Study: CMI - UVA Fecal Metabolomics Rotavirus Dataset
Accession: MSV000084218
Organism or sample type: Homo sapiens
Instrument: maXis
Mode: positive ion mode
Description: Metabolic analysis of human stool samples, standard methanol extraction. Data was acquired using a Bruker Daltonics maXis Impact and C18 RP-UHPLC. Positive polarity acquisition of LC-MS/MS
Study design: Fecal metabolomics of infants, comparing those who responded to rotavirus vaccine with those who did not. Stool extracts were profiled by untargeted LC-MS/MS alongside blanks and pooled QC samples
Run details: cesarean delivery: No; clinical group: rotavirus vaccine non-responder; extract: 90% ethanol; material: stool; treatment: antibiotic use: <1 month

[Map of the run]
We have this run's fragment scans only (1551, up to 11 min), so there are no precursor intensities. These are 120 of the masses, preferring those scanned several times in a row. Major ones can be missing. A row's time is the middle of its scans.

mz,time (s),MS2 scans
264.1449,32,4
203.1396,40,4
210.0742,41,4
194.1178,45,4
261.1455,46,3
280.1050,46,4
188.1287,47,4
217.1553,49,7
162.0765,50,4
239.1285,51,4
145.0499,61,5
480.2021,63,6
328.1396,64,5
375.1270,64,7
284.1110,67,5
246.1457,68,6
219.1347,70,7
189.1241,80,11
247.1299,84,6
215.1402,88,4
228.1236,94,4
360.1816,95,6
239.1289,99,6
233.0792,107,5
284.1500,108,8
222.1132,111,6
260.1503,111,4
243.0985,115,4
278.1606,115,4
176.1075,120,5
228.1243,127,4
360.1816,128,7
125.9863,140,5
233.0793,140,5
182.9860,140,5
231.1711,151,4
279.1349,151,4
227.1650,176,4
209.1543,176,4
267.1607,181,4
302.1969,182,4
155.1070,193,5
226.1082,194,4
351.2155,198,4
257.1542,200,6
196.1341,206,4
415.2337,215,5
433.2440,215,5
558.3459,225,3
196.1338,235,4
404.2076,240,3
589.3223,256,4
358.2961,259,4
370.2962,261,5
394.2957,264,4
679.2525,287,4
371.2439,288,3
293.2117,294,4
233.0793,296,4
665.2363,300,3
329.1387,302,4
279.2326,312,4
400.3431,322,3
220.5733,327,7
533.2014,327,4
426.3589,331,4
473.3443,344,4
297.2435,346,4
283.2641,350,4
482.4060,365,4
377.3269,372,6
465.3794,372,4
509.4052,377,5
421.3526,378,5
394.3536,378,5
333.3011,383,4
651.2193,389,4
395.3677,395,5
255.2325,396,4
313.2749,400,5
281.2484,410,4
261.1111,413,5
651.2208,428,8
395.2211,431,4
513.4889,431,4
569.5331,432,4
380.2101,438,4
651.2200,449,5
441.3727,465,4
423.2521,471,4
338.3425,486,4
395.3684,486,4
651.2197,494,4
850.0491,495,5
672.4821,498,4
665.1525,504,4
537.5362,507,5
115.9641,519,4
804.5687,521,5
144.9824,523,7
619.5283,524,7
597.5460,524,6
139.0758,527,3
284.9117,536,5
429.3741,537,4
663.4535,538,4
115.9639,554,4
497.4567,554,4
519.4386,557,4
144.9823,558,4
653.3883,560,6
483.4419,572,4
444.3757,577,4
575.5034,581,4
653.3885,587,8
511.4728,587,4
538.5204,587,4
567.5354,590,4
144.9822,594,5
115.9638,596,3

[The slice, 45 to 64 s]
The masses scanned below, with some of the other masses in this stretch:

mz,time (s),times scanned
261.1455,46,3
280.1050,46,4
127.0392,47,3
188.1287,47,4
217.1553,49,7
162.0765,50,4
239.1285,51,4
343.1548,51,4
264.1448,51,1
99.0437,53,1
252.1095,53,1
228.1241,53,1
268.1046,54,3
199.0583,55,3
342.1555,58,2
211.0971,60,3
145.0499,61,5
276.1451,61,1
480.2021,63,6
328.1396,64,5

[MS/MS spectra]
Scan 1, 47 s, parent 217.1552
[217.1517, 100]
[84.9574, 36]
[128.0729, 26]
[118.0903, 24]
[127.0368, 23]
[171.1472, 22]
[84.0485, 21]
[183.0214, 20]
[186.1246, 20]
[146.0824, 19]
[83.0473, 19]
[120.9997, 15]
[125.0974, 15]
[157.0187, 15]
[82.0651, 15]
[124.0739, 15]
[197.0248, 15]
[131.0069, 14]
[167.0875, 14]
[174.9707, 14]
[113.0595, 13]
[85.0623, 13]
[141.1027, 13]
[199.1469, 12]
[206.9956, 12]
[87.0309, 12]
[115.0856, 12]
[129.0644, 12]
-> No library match. No formula scored well. By mass alone: 141.1027 C7H13N2O+, 113.0595 C6H9O2+, 82.0651 C5H8N+.

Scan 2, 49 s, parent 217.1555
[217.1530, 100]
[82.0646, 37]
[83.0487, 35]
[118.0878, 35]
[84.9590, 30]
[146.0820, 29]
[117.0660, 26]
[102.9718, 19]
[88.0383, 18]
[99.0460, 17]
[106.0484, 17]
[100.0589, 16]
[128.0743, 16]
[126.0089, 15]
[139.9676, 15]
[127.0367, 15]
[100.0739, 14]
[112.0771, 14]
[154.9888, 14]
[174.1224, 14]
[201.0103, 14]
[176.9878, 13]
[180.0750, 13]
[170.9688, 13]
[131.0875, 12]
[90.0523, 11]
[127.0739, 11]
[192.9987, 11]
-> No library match. No formula scored well. By mass alone: 117.0660 C4H9N2O2+, 82.0646 C5H8N+.

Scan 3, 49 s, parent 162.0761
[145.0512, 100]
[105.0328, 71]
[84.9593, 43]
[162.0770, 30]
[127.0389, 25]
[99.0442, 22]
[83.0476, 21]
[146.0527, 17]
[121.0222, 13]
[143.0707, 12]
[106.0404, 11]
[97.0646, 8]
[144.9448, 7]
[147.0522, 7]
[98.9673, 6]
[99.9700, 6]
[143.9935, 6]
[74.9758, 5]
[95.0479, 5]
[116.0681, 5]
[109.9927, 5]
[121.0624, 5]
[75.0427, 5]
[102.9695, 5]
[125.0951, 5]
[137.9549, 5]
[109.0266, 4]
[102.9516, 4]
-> The ion is C6H12NO4+. A better scan would help confirm this. Some main peaks are unassigned, so the spectrum may be mixed.

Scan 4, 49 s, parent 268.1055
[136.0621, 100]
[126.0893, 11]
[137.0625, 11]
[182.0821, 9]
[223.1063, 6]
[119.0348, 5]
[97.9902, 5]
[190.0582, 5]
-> Ion formula probably C10H14N5O4+.
Peak formulas, by exact mass: 136.0621: C5H6N5+
Ranked candidates for C10H13N5O4 [M+H]+: Adenosine, Nc1ncnc2c1ncn2C1OC(CO)C(O)C1O, p=0.18 | not listed, p=0.82

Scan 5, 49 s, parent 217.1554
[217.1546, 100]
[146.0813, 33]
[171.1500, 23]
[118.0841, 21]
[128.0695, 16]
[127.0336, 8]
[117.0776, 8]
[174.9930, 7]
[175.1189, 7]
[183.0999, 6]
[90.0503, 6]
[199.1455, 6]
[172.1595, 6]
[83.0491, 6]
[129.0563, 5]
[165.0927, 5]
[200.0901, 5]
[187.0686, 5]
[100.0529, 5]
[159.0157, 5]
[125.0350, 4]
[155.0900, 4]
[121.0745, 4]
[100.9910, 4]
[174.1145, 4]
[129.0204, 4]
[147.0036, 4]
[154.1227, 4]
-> Ion formula probably C10H21N2O3+.

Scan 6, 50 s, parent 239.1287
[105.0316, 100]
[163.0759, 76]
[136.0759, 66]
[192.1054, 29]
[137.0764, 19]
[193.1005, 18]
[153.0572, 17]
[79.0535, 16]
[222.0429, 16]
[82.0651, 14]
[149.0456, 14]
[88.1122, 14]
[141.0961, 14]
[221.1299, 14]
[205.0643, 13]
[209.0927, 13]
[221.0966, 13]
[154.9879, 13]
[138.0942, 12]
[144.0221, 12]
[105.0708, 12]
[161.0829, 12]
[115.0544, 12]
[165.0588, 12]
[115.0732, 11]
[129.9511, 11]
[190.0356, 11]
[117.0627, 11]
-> The ion is C13H19O4+. A better scan would help confirm this. Some main peaks are unassigned, so the spectrum may be mixed.

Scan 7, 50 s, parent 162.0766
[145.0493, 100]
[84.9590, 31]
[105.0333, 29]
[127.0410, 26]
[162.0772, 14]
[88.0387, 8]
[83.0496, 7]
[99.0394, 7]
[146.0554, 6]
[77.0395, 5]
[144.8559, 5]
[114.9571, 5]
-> The ion is C6H12NO4+. A better scan would help confirm this.
Peak formulas, by exact mass: 162.0772: C6H12NO4+ precursor | 145.0493: C6H9O4+ (NH3 lost) | 83.0496: C5H7O+ (CH5NO3 lost)

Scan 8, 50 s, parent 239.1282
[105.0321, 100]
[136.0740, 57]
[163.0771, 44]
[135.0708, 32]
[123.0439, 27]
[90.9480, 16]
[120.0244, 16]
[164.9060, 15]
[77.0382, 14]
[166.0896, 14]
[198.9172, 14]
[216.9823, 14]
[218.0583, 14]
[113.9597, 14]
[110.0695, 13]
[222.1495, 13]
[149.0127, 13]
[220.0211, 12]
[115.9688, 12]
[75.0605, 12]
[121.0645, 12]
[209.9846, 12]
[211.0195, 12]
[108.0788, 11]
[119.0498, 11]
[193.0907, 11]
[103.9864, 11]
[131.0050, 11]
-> Ion formula probably C13H19O4+. Some main peaks are unassigned, so the spectrum may be mixed.

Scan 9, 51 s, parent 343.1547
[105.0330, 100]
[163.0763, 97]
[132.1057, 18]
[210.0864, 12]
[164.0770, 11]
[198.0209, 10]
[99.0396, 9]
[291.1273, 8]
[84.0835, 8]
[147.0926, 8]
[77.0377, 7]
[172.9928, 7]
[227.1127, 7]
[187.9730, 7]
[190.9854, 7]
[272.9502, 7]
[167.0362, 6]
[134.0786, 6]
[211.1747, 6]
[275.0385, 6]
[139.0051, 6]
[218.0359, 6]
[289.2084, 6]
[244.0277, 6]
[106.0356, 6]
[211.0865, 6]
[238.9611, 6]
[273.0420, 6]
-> Likely Di(propylene glycol) dibenzoate, CC(COCC(C)OC(=O)c1ccccc1)OC(=O)c1ccccc1 or a close isomer (C20H22O5, [M+H]+). Class: Benzene and substituted derivatives.
Peak formulas, by exact mass: 163.0763: C10H11O2+ | 105.0330: C7H5O+ | 77.0377: C6H5+
Ranked candidates for C20H22O5 [M+H]+: Di(propylene glycol) dibenzoate, CC(COCC(C)OC(=O)c1ccccc1)OC(=O)c1ccccc1, p=0.43 | 2-(2-benzoyloxypropoxy)propyl benzoate, CC(COC(=O)c1ccccc1)OCC(C)OC(=O)c1ccccc1, p=0.12 | 3-(2-benzoyloxypropoxy)propyl benzoate, CC(COCCCOC(=O)c1ccccc1)OC(=O)c1ccccc1, p=0.11 | 3-(3-benzoyloxypropoxy)propyl benzoate, O=C(OCCCOCCCOC(=O)c1ccccc1)c1ccccc1, p=0.08 | not listed, p=0.26

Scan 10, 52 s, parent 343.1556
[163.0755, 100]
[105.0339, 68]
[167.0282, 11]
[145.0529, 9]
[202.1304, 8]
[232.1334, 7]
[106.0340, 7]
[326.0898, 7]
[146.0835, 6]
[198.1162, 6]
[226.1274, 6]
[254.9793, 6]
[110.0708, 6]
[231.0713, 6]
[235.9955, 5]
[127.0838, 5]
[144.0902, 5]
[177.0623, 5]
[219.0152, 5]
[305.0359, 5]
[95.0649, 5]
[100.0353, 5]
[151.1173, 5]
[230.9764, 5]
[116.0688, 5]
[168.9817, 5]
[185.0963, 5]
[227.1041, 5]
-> Tentatively Di(propylene glycol) dibenzoate, CC(COCC(C)OC(=O)c1ccccc1)OC(=O)c1ccccc1 or a related isomer (C20H22O5, [M+H]+).
Peak formulas, by exact mass: 185.0963: C13H13O+ | 163.0755: C10H11O2+ | 105.0339: C7H5O+
Ranked candidates for C20H22O5 [M+H]+: Di(propylene glycol) dibenzoate, CC(COCC(C)OC(=O)c1ccccc1)OC(=O)c1ccccc1, p=0.37 | 2-(2-benzoyloxypropoxy)propyl benzoate, CC(COC(=O)c1ccccc1)OCC(C)OC(=O)c1ccccc1, p=0.13 | 3-(3-benzoyloxypropoxy)propyl benzoate, O=C(OCCCOCCCOC(=O)c1ccccc1)c1ccccc1, p=0.05 | not listed, p=0.45

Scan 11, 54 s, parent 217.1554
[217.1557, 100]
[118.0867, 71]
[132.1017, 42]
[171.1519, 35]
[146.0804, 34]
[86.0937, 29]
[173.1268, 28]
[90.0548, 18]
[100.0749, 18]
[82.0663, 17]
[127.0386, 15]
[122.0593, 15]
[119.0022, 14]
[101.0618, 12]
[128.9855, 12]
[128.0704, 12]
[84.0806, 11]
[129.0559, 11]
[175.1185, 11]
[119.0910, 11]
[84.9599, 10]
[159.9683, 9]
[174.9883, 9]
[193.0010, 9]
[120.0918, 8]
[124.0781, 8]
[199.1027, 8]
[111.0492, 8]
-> C10H21N2O3+; most likely C10H20N2O3 as [M+H]+. No structure assigned.

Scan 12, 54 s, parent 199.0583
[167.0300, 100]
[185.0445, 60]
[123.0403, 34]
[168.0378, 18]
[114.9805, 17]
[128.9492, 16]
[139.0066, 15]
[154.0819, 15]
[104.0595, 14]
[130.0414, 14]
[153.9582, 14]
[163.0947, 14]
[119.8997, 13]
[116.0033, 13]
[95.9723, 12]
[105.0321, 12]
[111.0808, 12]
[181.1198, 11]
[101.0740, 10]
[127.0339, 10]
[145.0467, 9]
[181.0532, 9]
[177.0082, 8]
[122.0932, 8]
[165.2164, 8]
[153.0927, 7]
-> Ion formula probably C7H12NaO5+. A better scan would help confirm this.

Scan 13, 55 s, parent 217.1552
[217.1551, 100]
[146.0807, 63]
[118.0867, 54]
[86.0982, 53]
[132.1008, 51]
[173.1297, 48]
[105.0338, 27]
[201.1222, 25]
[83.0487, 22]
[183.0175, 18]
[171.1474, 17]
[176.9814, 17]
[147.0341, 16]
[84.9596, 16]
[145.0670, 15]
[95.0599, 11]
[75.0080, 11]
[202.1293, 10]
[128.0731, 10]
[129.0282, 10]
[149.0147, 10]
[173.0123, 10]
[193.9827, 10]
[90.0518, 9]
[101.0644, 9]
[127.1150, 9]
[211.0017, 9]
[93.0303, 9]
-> C10H21N2O3+; most likely C10H20N2O3 as [M+H]+. No structure assigned.

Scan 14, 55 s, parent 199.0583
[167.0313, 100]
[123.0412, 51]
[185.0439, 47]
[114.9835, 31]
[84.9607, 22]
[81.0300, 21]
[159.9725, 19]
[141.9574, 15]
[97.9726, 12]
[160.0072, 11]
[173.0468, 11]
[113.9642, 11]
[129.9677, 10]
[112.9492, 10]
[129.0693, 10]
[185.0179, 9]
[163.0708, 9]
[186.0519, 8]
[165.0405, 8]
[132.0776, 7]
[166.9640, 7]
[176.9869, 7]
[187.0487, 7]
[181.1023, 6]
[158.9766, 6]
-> The ion is C7H12NaO5+. A better scan would help confirm this. Some main peaks are unassigned, so the spectrum may be mixed.

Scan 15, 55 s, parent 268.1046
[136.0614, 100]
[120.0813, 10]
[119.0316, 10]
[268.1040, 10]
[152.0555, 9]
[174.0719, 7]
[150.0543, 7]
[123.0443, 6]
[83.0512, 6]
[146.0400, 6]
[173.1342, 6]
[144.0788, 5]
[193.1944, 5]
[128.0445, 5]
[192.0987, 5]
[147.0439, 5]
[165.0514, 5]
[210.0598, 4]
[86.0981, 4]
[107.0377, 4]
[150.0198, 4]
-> Tentatively Adenosine, Nc1ncnc2c1ncn2C1OC(CO)C(O)C1O or a related isomer (C10H13N5O4, [M+H]+).
Peak formulas, by exact mass: 268.1040: C10H14N5O4+ precursor | 150.0543: C8H8NO2+ | 136.0614: C5H6N5+ | 128.0445: C4H6N3O2+ | 123.0443: C7H7O2+ | 120.0813: C8H10N+
Ranked candidates for C10H13N5O4 [M+H]+: Adenosine, Nc1ncnc2c1ncn2C1OC(CO)C(O)C1O, p=0.26 | 2-(hydroxymethyl)-5-(2-imino-1H-purin-9-yl)oxolane-3,4-diol, N=c1nc2c(c[nH]1)ncn2C1OC(CO)C(O)C1O, p=0.06 | not listed, p=0.68

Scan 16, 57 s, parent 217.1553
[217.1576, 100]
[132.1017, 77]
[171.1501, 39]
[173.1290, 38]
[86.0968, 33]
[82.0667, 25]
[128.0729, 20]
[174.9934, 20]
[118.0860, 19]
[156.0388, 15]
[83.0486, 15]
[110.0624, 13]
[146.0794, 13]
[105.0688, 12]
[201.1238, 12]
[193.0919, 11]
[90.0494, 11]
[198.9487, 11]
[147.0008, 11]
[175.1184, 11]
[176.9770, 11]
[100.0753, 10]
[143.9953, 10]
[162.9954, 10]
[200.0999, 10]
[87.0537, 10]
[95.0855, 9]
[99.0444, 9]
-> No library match. No formula scored well. Neutral losses: CH2O2 to 171.1501. By mass alone: 173.1290 C8H17N2O2+, 132.1017 C6H14NO2+, 118.0860 C5H12NO2+, 99.0444 C5H7O2+, 95.0855 C7H11+, 86.0968 C5H12N+. Possible markers: 86.0968 (leucine or isoleucine immonium).

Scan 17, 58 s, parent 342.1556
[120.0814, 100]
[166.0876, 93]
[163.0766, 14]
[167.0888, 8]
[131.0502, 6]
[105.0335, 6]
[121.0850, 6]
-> Ion formula probably C16H24NO7+. This spectrum alone may not be enough to confirm it.

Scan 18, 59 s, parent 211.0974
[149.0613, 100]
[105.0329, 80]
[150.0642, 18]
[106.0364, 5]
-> The ion is C11H15O4+. A better scan would help confirm this. Some main peaks are unassigned, so the spectrum may be mixed.

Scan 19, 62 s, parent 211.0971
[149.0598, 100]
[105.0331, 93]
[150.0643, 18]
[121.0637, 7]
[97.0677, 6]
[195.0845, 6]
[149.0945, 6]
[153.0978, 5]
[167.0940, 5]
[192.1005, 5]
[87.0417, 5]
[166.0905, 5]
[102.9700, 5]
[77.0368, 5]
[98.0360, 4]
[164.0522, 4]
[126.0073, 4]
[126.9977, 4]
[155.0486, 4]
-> Likely 2-(2-Hydroxyethoxy)ethyl benzoate, O=C(OCCOCCO)c1ccccc1 (C11H14O4, [M+H]+). Class: Benzene and substituted derivatives. A better scan would help confirm this.
Peak formulas, by exact mass: 149.0598: C9H9O2+ (*CCOC(=O)c1ccccc1) | 105.0331: C7H5O+ benzoyl
Ranked candidates for C11H14O4 [M+H]+: 2-(2-Hydroxyethoxy)ethyl benzoate, O=C(OCCOCCO)c1ccccc1, p=0.77 | not listed, p=0.23

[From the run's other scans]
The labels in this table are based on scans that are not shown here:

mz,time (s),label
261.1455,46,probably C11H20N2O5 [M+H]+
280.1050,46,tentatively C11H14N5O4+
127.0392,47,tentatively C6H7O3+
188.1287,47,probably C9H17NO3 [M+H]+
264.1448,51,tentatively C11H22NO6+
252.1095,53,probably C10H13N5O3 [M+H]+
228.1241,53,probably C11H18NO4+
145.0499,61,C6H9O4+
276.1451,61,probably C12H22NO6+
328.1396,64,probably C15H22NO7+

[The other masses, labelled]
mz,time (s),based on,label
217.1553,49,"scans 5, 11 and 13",probably C10H20N2O3 [M+H]+
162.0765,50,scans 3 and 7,probably C6H12NO4+ (the spectrum may be mixed)
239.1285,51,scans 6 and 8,probably C13H19O4+ (the spectrum may be mixed)
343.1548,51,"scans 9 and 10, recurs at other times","likely Di(propylene glycol) dibenzoate or an isomer, C20H22O5 [M+H]+, usually a lab contaminant (perhaps background, or a peak's tail)"
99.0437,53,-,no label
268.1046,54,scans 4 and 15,"tentatively Adenosine or an isomer, C10H13N5O4 [M+H]+"
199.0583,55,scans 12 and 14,tentatively C7H12NaO5+
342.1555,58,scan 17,tentatively C16H24NO7+
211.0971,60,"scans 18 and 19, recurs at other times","likely 2-(2-Hydroxyethoxy)ethyl benzoate, C11H14O4 [M+H]+, usually a lab contaminant (perhaps background, or a peak's tail)"
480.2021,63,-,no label